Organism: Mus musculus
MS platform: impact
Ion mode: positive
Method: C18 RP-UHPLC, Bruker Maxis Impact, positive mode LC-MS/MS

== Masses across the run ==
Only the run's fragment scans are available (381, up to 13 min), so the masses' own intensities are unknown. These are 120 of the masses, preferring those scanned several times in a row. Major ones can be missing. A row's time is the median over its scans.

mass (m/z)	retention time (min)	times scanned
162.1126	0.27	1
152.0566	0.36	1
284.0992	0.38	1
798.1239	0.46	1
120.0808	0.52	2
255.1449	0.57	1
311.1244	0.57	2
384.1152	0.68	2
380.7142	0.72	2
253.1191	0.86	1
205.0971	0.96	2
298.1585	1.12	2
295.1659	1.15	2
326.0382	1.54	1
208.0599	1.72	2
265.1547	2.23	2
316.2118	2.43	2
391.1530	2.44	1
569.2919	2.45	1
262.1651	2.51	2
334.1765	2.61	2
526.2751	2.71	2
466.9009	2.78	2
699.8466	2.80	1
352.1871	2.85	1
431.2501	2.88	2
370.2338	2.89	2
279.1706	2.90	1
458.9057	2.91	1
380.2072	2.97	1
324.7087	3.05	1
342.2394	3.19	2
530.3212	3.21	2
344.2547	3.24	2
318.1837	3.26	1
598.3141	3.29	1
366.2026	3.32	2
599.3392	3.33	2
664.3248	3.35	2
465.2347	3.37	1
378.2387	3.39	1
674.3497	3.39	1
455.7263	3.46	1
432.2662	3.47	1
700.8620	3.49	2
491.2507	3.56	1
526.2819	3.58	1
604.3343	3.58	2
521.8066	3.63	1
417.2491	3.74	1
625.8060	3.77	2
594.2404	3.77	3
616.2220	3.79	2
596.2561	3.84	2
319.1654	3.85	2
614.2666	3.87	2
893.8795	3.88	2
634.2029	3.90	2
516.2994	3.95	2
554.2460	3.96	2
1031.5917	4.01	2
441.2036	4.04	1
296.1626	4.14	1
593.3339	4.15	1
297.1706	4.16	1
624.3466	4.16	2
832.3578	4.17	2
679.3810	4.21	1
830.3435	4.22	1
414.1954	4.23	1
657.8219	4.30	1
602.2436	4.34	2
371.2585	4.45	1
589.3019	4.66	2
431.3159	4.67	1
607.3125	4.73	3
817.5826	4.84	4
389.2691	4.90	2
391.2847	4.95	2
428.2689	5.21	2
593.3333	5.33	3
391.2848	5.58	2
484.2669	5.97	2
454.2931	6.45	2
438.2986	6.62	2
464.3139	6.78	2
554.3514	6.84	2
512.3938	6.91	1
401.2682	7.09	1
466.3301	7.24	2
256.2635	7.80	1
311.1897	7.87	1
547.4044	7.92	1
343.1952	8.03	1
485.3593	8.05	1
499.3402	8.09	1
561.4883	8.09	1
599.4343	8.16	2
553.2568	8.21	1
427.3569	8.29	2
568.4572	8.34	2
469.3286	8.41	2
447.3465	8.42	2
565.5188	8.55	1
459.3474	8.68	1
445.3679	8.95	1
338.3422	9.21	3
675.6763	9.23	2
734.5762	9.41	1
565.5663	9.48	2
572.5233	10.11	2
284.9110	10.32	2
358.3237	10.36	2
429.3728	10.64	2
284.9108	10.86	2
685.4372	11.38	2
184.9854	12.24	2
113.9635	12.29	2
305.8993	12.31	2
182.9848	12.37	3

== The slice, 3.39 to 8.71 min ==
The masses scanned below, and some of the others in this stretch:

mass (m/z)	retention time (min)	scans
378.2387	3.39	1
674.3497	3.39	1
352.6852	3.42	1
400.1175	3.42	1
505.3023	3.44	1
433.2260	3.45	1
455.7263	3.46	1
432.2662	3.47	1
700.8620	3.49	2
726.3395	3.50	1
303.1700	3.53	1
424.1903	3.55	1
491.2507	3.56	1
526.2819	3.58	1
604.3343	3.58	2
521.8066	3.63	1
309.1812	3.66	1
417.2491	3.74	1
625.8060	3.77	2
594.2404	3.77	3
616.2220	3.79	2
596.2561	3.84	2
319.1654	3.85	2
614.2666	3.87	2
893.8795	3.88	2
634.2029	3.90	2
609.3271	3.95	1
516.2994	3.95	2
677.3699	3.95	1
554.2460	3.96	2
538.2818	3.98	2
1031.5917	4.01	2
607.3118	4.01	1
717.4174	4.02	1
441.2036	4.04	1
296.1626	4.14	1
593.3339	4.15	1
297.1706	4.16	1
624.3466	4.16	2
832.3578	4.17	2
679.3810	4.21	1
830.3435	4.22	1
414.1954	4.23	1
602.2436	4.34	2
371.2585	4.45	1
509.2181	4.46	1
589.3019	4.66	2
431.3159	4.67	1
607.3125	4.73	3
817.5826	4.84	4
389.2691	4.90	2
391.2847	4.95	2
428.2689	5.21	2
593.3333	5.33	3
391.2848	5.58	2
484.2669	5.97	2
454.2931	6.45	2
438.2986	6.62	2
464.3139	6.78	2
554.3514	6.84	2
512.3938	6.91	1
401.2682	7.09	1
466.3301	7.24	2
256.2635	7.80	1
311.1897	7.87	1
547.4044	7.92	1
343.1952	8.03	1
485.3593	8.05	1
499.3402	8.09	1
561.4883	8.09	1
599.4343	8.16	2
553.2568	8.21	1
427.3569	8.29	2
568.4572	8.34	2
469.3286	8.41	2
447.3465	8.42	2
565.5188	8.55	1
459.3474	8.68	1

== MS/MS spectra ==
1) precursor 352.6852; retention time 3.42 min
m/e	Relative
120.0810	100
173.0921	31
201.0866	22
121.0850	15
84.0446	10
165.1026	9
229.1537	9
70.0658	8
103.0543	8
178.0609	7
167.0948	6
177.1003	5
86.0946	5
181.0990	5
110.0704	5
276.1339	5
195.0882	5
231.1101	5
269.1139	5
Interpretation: Fragments with one fitting formula: 120.0810 C8H10N+, 103.0543 C8H7+, 84.0446 C4H6NO+. Possible markers: 120.0810 (phenylalanine immonium).

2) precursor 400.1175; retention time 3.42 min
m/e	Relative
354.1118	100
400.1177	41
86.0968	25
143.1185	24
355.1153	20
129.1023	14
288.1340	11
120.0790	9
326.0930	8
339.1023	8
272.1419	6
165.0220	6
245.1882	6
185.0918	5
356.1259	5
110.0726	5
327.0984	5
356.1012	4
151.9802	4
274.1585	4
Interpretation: Precursor loses CH2O2 to 354.1118. Candidate ion formulas, none certain: C16H22N3O7S+ 0.67. The first would be C16H21N3O7S as [M+H]+. Under C16H22N3O7S+: fragment formulas: 354.1118 C15H20N3O5S+, 288.1340 C15H18N3O3+, 185.0918 C8H13N2O3+, 165.0220 C5H9O4S+, 143.1185 C7H15N2O+, 129.1023 C6H13N2O+, 86.0968 C5H12N+.

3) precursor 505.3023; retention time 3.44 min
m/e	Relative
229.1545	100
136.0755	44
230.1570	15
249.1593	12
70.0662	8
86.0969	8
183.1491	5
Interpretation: [M+H]+ of C26H40N4O6; a weak lead is CCC(C)C(NC(=O)C1CCCN1C(=O)C(NC(=O)C(N)Cc1ccc(O)cc1)C(C)CC)C(=O)O or something close to it. Estimated probability 0.53.
Annotated peaks:
86.0969 C5H12N+
136.0755 C8H10NO+
183.1491 C10H19N2O+
229.1545 C11H21N2O3+
249.1593 C14H21N2O2+

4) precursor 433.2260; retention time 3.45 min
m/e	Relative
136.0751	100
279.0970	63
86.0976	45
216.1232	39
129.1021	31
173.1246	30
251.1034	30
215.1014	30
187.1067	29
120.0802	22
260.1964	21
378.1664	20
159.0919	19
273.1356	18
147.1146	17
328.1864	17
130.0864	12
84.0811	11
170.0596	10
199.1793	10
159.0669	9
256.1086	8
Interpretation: Fragments with one fitting formula: 159.0919 C10H11N2+, 159.0669 C8H7N4+, 130.0864 C6H12NO2+, 129.1021 C6H13N2O+, 120.0802 C8H10N+, 84.0811 C5H10N+. Possible markers: 159.0919 (tryptophan immonium), 120.0802 (phenylalanine immonium).

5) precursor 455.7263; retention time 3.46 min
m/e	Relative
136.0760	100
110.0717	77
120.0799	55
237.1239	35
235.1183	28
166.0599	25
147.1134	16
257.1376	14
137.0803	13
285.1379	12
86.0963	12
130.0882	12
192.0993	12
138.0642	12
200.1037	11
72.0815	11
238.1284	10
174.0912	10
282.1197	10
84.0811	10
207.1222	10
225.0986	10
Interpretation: Fragments with one fitting formula: 136.0760 C8H10NO+, 110.0717 C5H8N3+, 86.0963 C5H12N+, 84.0811 C5H10N+. Possible markers: 136.0760 (tyrosine immonium), 110.0717 (histidine immonium).

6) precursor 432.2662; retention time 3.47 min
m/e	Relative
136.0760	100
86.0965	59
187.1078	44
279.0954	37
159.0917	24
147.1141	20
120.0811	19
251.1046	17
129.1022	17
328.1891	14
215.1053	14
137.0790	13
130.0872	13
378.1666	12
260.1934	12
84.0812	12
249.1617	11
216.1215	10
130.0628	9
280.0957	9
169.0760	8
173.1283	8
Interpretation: Fragments with one fitting formula: 173.1283 C8H17N2O2+, 159.0917 C10H11N2+, 136.0760 C8H10NO+, 129.1022 C6H13N2O+, 120.0811 C8H10N+, 86.0965 C5H12N+, 84.0812 C5H10N+. Possible markers: 159.0917 (tryptophan immonium), 136.0760 (tyrosine immonium), 120.0811 (phenylalanine immonium).

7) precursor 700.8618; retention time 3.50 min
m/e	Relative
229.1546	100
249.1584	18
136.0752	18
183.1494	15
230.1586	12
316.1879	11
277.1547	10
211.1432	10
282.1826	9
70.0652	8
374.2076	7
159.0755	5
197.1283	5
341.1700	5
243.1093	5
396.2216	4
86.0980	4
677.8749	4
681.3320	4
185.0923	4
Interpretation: Fragments with one fitting formula: 136.0752 C8H10NO+, 70.0652 C4H8N+. Possible markers: 136.0752 (tyrosine immonium).

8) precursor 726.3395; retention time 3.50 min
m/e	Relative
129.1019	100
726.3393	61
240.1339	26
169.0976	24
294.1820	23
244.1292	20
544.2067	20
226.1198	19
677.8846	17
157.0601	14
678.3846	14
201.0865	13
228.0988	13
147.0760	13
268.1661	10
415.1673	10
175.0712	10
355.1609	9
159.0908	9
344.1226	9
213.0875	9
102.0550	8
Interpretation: Fragments with one fitting formula: 169.0976 C8H13N2O2+, 147.0760 C5H11N2O3+, 129.1019 C6H13N2O+, 102.0550 C4H8NO2+.

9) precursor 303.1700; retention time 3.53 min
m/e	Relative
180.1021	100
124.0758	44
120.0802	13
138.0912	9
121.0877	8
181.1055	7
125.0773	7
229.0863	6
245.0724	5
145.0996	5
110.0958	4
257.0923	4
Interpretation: Tentative composition C17H23N2O3+. Estimated probability 0.53.
Annotated peaks:
110.0958 C7H12N+
120.0802 C8H10N+
124.0758 C7H10NO+
138.0912 C8H12NO+
180.1021 C10H14NO2+
229.0863 C14H13O3+ (loss of C3H10N2)

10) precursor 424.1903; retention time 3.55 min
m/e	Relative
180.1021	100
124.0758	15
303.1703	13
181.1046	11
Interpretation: Candidate ion formulas, none certain: C20H30N3O5S+ 0.58. The first would be C20H29N3O5S as [M+H]+. Under C20H30N3O5S+: assigned ions: 303.1703 C17H23N2O3+, 180.1021 C10H14NO2+, 124.0758 C7H10NO+.

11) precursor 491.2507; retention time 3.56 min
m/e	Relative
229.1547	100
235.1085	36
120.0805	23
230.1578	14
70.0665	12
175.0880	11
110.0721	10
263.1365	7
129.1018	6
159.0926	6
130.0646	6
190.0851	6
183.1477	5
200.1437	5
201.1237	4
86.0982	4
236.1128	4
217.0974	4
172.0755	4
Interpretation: Tentative composition C24H35N4O7+. Estimated probability 0.88.
Annotated peaks:
110.0721 C5H8N3+
120.0805 C8H10N+
129.1018 C6H13N2O+
130.0646 C9H8N+
172.0755 C11H10NO+
200.1437 C14H18N+
201.1237 C9H17N2O3+
217.0974 C12H13N2O2+
229.1547 C11H21N2O3+
235.1085 C12H15N2O3+

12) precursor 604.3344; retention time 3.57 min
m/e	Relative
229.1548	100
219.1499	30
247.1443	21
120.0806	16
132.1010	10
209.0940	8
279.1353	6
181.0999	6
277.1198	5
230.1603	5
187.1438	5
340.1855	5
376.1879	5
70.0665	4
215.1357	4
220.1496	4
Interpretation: Likely formula C30H45N5O8 ([M+H]+, ion C30H46N5O8+). Estimated probability 0.98. Class: Polypeptides.
Annotated peaks:
120.0806 C8H10N+
132.1010 C6H14NO2+
187.1438 C9H19N2O2+
219.1499 C13H19N2O+
229.1548 C11H21N2O3+
247.1443 C14H19N2O2+
340.1855 C16H26N3O5+
Ranked candidates for C30H45N5O8 [M+H]+:
0.04 CC(C)CC(NC(=O)C1CCCN1C(=O)C(CCC(=O)O)NC(=O)C(Cc1ccccc1)NC(=O)C(N)C(C)C)C(=O)O (in silico)
0.04 CCC(C)C(NC(=O)C1CCCN1C(=O)C(CCC(=O)O)NC(=O)C(Cc1ccccc1)NC(=O)C(N)C(C)C)C(=O)O (in silico)
0.03 CCC(C)C(NC(=O)C1CCCN1C(=O)C(CCC(=O)O)NC(=O)C(NC(=O)C(N)Cc1ccccc1)C(C)C)C(=O)O (in silico)
0.89 none of these

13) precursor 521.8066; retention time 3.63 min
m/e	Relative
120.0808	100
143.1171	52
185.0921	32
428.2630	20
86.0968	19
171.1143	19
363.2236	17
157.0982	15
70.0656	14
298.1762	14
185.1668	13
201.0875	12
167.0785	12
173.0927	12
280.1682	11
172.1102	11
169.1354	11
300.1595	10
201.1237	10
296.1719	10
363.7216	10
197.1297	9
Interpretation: Fragments with one fitting formula: 120.0808 C8H10N+, 86.0968 C5H12N+, 70.0656 C4H8N+. Possible markers: 120.0808 (phenylalanine immonium), 86.0968 (leucine or isoleucine immonium).

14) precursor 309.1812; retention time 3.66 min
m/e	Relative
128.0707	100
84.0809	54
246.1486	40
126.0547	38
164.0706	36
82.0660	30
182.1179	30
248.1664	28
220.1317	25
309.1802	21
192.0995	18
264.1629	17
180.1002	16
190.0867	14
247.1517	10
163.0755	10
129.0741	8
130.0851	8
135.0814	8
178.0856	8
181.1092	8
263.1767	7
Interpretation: Composition C16H25N2O4+; not identified further. Estimated probability 0.97. Class: Carboxylic acids and derivatives.
Annotated peaks:
82.0660 C5H8N+
84.0809 C5H10N+
126.0547 C6H8NO2+
128.0707 C6H10NO2+
163.0755 C10H11O2+
164.0706 C9H10NO2+
178.0856 C10H12NO2+
182.1179 C10H16NO2+
190.0867 C11H12NO2+
246.1486 C15H20NO2+ (loss of CH5NO2)
309.1802 C16H25N2O4+ (precursor)

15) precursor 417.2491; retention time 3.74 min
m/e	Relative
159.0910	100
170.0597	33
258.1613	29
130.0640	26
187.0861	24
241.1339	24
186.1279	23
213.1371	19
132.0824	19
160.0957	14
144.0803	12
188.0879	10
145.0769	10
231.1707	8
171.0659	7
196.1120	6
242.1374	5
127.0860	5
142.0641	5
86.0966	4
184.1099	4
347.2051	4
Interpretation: [M+H]+ of C22H32N4O4; a weak lead is CC(C)CC(NC(=O)C(NC(=O)C(N)Cc1c[nH]c2ccccc12)C(C)C)C(=O)O or something close to it. Estimated probability 0.52.
Annotated peaks:
86.0966 C5H12N+
127.0860 C6H11N2O+
142.0641 C10H8N+
144.0803 C10H10N+
145.0769 C9H9N2+
159.0910 C10H11N2+
170.0597 C11H8NO+
186.1279 C13H16N+
187.0861 C11H11N2O+
196.1120 C14H14N+
231.1707 C11H23N2O3+
241.1339 C15H17N2O+
258.1613 C17H22O2+•
Ranked candidates for C22H32N4O4 [M+H]+:
0.24 CC(C)CC(NC(=O)C(NC(=O)C(N)Cc1c[nH]c2ccccc12)C(C)C)C(=O)O
0.07 CCC(C)C(NC(=O)C(NC(=O)C(N)Cc1c[nH]c2ccccc12)C(C)C)C(=O)O
0.69 none of these

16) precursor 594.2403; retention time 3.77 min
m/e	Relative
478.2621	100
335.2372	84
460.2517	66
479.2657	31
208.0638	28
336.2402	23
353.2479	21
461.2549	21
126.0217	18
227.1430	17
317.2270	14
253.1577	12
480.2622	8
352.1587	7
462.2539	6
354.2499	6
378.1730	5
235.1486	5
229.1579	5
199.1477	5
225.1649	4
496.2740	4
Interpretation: Likely formula C26H43NO10S2 ([M+H]+, ion C26H44NO10S2+).

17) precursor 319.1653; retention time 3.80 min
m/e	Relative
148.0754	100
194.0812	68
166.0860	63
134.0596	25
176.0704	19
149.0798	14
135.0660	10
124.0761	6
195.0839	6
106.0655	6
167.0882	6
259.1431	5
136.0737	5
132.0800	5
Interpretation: Likely formula C17H22N2O4 ([M+H]+, ion C17H23N2O4+). Estimated probability 0.88.
Annotated peaks:
106.0655 C7H8N+
124.0761 C7H10NO+
132.0800 C9H10N+
134.0596 C8H8NO+
135.0660 C5H11O4+
148.0754 C9H10NO+
166.0860 C9H12NO2+
176.0704 C10H10NO2+
194.0812 C10H12NO3+
259.1431 C15H19N2O2+ (loss of C2H4O2)

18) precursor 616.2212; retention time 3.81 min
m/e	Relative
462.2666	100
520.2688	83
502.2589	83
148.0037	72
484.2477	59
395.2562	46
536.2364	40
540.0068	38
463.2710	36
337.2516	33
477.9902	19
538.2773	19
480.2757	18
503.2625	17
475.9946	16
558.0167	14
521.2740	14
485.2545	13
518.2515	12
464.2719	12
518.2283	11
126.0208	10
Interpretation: Comes out with scan 16, and together they fit one molecule, C26H43NO10S2, as [M+H]+ there and [M+Na]+ here. The ion is then C26H43NNaO10S2+.
Annotated peaks:
337.2516 C24H33O+
395.2562 C24H36NaO3+
480.2757 C24H43NNaO5S+
485.2545 C23H42NaO7S+
502.2589 C25H42O8S+•
520.2688 C26H43NNaO6S+ (loss of O4S)

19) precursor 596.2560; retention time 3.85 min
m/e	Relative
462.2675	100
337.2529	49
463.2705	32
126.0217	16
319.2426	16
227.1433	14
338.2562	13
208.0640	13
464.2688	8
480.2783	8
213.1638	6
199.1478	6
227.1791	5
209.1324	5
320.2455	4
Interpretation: Composition C26H46NO10S2+; not identified further.

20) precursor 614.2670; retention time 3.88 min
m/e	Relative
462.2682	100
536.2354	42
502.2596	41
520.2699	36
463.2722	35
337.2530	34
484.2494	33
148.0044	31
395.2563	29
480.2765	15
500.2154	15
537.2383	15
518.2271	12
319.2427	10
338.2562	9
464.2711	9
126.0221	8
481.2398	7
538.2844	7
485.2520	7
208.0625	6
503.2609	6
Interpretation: Tentative composition C26H48NO11S2+. This ion alone may not settle the call. Estimated probability 0.76.
Annotated peaks:
126.0221 C2H8NO3S+
319.2427 C24H31+
337.2530 C24H33O+
462.2682 C22H40NO9+
484.2494 C25H40O7S+•
500.2154 C20H38NO11S+
502.2596 C25H42O8S+•
520.2699 C25H44O9S+•
536.2354 C24H42NO8S2+ (loss of C2H6O3)

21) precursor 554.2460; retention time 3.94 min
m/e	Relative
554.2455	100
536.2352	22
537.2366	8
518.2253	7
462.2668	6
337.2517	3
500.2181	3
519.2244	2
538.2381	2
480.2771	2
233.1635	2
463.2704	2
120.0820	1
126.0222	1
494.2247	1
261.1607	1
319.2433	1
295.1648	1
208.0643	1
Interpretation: Precursor loses H2O to 536.2352, 2 H2O to 518.2253.

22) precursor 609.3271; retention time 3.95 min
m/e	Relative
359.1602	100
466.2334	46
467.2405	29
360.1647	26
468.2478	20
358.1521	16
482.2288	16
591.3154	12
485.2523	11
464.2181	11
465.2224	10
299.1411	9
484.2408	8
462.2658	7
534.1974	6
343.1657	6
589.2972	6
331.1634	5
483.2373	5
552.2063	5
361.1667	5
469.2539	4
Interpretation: Likely formula C33H44N4O7 ([M+H]+, ion C33H45N4O7+). Estimated probability 0.97. Class: Tetrapyrroles and derivatives.
Annotated peaks:
343.1657 C19H23N2O4+
358.1521 C19H22N2O5+•
359.1602 C19H23N2O5+
464.2181 C26H30N3O5+
466.2334 C26H32N3O5+
467.2405 C26H33N3O5+•
468.2478 C26H34N3O5+
482.2288 C26H32N3O6+
483.2373 C28H35O7+
485.2523 C28H37O7+

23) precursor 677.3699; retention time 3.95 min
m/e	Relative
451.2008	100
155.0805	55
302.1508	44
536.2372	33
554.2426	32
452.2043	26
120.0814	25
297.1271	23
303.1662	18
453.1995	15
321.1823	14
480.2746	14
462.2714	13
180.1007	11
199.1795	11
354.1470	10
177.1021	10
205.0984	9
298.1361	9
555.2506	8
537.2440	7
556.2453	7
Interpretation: Likely formula C33H52N6O7S ([M+H]+, ion C33H53N6O7S+). Estimated probability 0.88. Class: Polypeptides.
Annotated peaks:
120.0814 C8H10N+
177.1021 C10H13N2O+
180.1007 C8H12N4O+•
199.1795 C11H23N2O+
303.1662 C12H23N4O5+
321.1823 C18H21N6+
451.2008 C21H31N4O5S+
462.2714 C23H36N5O5+
554.2426 C30H38N2O6S+•
555.2506 C30H39N2O6S+

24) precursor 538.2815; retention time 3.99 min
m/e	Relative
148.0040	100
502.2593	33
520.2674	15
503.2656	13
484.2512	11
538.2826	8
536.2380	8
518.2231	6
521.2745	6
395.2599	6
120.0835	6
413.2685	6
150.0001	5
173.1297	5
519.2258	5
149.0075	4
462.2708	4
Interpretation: Likely formula C26H45NO7S ([M+Na]+, ion C26H45NNaO7S+). Estimated probability 0.98. Class: Steroids and steroid derivatives.
Annotated peaks:
120.0835 C5H14NS+
148.0040 C2H7NNaO3S+
395.2599 C21H40NaO3S+
413.2685 C21H42NaO4S+
538.2826 C26H45NNaO7S+ (precursor)

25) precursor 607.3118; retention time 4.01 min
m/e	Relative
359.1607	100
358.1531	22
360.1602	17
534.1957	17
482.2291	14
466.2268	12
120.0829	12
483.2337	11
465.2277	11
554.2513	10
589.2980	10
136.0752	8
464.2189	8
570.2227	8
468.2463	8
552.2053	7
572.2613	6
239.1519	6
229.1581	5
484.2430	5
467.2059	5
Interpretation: Likely formula C33H42N4O7 ([M+H]+, ion C33H43N4O7+). Estimated probability 0.87. Class: Tetrapyrroles and derivatives.
Annotated peaks:
136.0752 C8H10NO+
229.1581 C16H21O+
358.1531 C19H22N2O5+•
359.1607 C19H23N2O5+
360.1602 C23H22NO3+
465.2277 C28H33O6+
467.2059 C27H31O7+
482.2291 C26H32N3O6+
484.2430 C26H34N3O6+

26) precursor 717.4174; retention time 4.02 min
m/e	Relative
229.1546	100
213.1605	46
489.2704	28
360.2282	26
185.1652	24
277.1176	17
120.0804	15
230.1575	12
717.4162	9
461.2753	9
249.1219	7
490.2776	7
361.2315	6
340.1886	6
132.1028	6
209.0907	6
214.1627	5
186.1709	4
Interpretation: Likely formula C36H56N6O9 ([M+H]+, ion C36H57N6O9+). Estimated probability 0.99.
Annotated peaks:
120.0804 C8H10N+
185.1652 C10H21N2O+
213.1605 C11H21N2O2+
229.1546 C11H21N2O3+
277.1176 C14H17N2O4+
360.2282 C20H30N3O3+
489.2704 C25H37N4O6+
717.4162 C36H57N6O9+ (precursor)

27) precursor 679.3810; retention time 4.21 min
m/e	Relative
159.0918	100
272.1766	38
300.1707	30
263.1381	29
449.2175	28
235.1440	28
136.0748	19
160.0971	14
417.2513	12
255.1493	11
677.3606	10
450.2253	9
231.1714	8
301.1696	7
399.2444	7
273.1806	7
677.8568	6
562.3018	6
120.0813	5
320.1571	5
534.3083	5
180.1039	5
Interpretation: Likely formula C36H50N6O7 ([M+H]+, ion C36H51N6O7+). Estimated probability 0.95.
Annotated peaks:
120.0813 C8H10N+
136.0748 C8H10NO+
159.0918 C10H11N2+
235.1440 C13H19N2O2+
255.1493 C16H19N2O+
263.1381 C14H19N2O3+
300.1707 C17H22N3O2+
301.1696 C21H21N2+
320.1571 C11H22N5O6+
449.2175 C25H29N4O4+
534.3083 C30H40N5O4+
562.3018 C31H40N5O5+
Ranked candidates for C36H50N6O7 [M+H]+:
0.06 CC(C)CC(NC(=O)C(Cc1c[nH]c2ccccc12)NC(=O)C(NC(=O)C(N)Cc1ccc(O)cc1)C(C)C)C(=O)NC(C(=O)O)C(C)C (in silico)
0.04 CCC(C)C(NC(=O)C(Cc1c[nH]c2ccccc12)NC(=O)C(NC(=O)C(N)Cc1ccc(O)cc1)C(C)C)C(=O)NC(C(=O)O)C(C)C (in silico)
0.90 none of these

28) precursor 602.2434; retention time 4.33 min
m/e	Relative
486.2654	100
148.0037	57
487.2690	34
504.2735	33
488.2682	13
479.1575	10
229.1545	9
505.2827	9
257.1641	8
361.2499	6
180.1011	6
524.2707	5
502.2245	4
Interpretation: taurodeoxycholic acid 3-sulfate, CC(CCC(=O)NCCS(=O)(=O)O)C1CCC2C3CCC4CC(OS(=O)(=O)O)CCC4(C)C3CC(O)C12C or a close isomer (C26H45NO9S2, [M+Na]+). Estimated probability 0.97. Class: Steroids and steroid derivatives.
Annotated peaks:
180.1011 C10H14NO2+
486.2654 C25H42O7S+•
504.2735 C26H43NNaO5S+ (loss of H2O4S)
505.2827 C25H45O8S+ (loss of CNNaOS)
Ranked candidates for C26H45NO9S2 [M+Na]+:
0.35 taurodeoxycholic acid 3-sulfate, CC(CCC(=O)NCCS(=O)(=O)O)C1CCC2C3CCC4CC(OS(=O)(=O)O)CCC4(C)C3CC(O)C12C
0.08 Taurochenodeoxycholic acid 3-sulfate, CC(CCC(=O)NCCS(=O)(=O)O)C1CCC2C3C(O)CC4CC(OS(=O)(=O)O)CCC4(C)C3CCC12C
0.05 Taurochenodeoxycholic acid 7-sulfate, CC(CCC(=O)NCCS(=O)(=O)O)C1CCC2C3C(OS(=O)(=O)O)CC4CC(O)CCC4(C)C3CCC12C
0.52 none of these

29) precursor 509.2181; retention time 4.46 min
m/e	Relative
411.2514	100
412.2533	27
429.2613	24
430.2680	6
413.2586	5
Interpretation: Likely formula C24H38O8S ([M+Na]+, ion C24H38NaO8S+). Estimated probability 0.99. Class: Steroids and steroid derivatives.
Annotated peaks:
411.2514 C24H36NaO4+ (loss of H2O4S)
429.2613 C24H38NaO5+ (loss of SO3)
Ranked candidates for C24H38O8S [M+Na]+:
0.13 CC(CCC(=O)O)C1CCC2C3C(O)CC4CC(OS(=O)(=O)O)CCC4(C)C3CC(=O)C12C (in silico)
0.13 CC(CCC(=O)O)C1CCC2C3C(OS(=O)(=O)O)CC4CC(=O)CCC4(C)C3CC(O)C12C
0.03 CC(CCC(=O)O)C1CCC2C3C(=O)CC4CC(O)CCC4(C)C3CC(OS(=O)(=O)O)C12C (in silico)
0.71 none of these

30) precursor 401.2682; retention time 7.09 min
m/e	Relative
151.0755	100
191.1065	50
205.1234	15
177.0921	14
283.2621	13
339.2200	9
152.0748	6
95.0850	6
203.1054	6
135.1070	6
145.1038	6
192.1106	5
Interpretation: Tentatively 11'-carboxy-gamma-tocotrienol, CC(=CCCC1(C)CCc2cc(O)c(C)c(C)c2O1)CCC=C(C)CCC(=O)O (C25H36O4, [M+H]+). Estimated probability 0.51.
Annotated peaks:
95.0850 C7H11+
151.0755 C9H11O2+
191.1065 C12H15O2+
Ranked candidates for C25H36O4 [M+H]+:
0.51 11'-carboxy-gamma-tocotrienol, CC(=CCCC1(C)CCc2cc(O)c(C)c(C)c2O1)CCC=C(C)CCC(=O)O
0.49 none of these

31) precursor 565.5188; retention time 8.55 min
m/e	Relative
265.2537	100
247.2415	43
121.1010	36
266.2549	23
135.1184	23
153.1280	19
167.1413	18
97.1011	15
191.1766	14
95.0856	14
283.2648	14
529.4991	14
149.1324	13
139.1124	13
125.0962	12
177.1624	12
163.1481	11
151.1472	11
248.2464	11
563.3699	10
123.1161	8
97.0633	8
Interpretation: Composition C36H69O4+; not identified further.

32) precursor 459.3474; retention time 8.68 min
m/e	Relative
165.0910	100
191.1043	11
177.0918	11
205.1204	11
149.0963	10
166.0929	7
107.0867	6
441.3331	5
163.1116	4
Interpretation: Likely formula C29H46O4 ([M+H]+, ion C29H47O4+). Estimated probability 0.85. Class: Prenol lipids.
Annotated peaks:
149.0963 C10H13O+
163.1116 C11H15O+
165.0910 C10H13O2+
177.0918 C11H13O2+

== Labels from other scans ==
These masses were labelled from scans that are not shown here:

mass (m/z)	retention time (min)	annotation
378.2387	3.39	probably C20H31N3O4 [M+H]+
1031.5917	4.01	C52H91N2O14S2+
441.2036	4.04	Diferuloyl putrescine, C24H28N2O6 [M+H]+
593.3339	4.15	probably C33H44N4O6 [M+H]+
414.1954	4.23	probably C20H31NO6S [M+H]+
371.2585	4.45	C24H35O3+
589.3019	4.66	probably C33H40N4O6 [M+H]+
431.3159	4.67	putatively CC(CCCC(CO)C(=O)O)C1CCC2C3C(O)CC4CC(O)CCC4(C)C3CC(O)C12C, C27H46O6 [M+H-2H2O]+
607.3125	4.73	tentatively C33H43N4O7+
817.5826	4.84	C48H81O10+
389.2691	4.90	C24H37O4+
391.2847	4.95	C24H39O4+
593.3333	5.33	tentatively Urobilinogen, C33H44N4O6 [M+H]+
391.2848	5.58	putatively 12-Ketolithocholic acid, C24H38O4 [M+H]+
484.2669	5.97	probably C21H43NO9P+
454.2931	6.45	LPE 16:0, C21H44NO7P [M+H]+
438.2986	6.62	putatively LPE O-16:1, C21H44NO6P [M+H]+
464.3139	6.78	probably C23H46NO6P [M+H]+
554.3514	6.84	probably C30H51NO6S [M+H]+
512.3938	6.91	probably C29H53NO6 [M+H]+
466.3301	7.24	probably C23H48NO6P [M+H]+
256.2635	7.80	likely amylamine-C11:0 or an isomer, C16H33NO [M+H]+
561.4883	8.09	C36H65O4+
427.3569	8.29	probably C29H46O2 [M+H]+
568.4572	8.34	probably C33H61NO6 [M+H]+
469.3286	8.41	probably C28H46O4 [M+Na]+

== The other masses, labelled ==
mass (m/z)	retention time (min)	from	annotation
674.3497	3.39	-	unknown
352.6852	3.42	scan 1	unknown
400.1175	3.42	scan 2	unknown
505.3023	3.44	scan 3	tentatively CCC(C)C(NC(=O)C1CCCN1C(=O)C(NC(=O)C(N)Cc1ccc(O)cc1)C(C)CC)C(=O)O or an isomer, C26H40N4O6 [M+H]+
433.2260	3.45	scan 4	unknown
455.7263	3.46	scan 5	unknown
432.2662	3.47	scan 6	unknown
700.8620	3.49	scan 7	unknown
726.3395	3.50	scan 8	unknown
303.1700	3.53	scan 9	tentatively C17H23N2O3+
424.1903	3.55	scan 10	unknown
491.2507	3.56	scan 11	tentatively C24H35N4O7+
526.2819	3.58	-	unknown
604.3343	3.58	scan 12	probably C30H45N5O8 [M+H]+
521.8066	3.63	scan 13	unknown
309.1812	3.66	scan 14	C16H25N2O4+
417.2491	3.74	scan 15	tentatively CC(C)CC(NC(=O)C(NC(=O)C(N)Cc1c[nH]c2ccccc12)C(C)C)C(=O)O or an isomer, C22H32N4O4 [M+H]+
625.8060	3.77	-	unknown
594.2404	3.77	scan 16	probably C26H43NO10S2 [M+H]+
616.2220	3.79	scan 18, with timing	probably [M+Na]+ of the molecule that gives 594.2404 (C26H43NO10S2)
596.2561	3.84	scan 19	probably C26H46NO10S2+
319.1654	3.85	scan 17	probably C17H22N2O4 [M+H]+
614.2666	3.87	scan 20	tentatively C26H48NO11S2+
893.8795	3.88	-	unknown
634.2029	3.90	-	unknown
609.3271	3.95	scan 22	probably C33H44N4O7 [M+H]+
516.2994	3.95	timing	probably [M+H]+ of the molecule that gives 538.2818 (C26H45NO7S)
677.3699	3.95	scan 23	probably C33H52N6O7S [M+H]+
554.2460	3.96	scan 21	unknown
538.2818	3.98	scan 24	probably C26H45NO7S [M+Na]+
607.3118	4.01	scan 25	probably C33H42N4O7 [M+H]+
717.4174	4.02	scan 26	probably C36H56N6O9 [M+H]+
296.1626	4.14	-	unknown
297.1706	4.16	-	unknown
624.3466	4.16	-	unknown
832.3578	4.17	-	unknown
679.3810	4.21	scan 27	probably C36H50N6O7 [M+H]+
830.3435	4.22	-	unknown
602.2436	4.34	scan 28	taurodeoxycholic acid 3-sulfate or an isomer, C26H45NO9S2 [M+Na]+
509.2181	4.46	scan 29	probably C24H38O8S [M+Na]+
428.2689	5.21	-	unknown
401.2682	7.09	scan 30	tentatively 11'-carboxy-gamma-tocotrienol, C25H36O4 [M+H]+
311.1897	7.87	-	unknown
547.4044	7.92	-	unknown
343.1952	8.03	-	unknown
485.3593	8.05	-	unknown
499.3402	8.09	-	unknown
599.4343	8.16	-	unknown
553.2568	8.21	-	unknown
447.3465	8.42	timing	probably [M+H]+ of the molecule that gives 469.3286 (C28H46O4)
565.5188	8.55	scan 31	probably C36H69O4+
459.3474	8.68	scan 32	probably C29H46O4 [M+H]+

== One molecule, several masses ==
- At 3.77 min, 2 masses probably come from one molecule, C26H43NO10S2: 594.2404 [M+H]+ and 616.2220 [M+Na]+.
- At 3.98 min, 2 masses probably come from one molecule, C26H45NO7S: 538.2818 [M+Na]+ and 516.2994 [M+H]+.
- At 8.41 min, 2 masses probably come from one molecule, C28H46O4: 469.3286 [M+Na]+ and 447.3465 [M+H]+.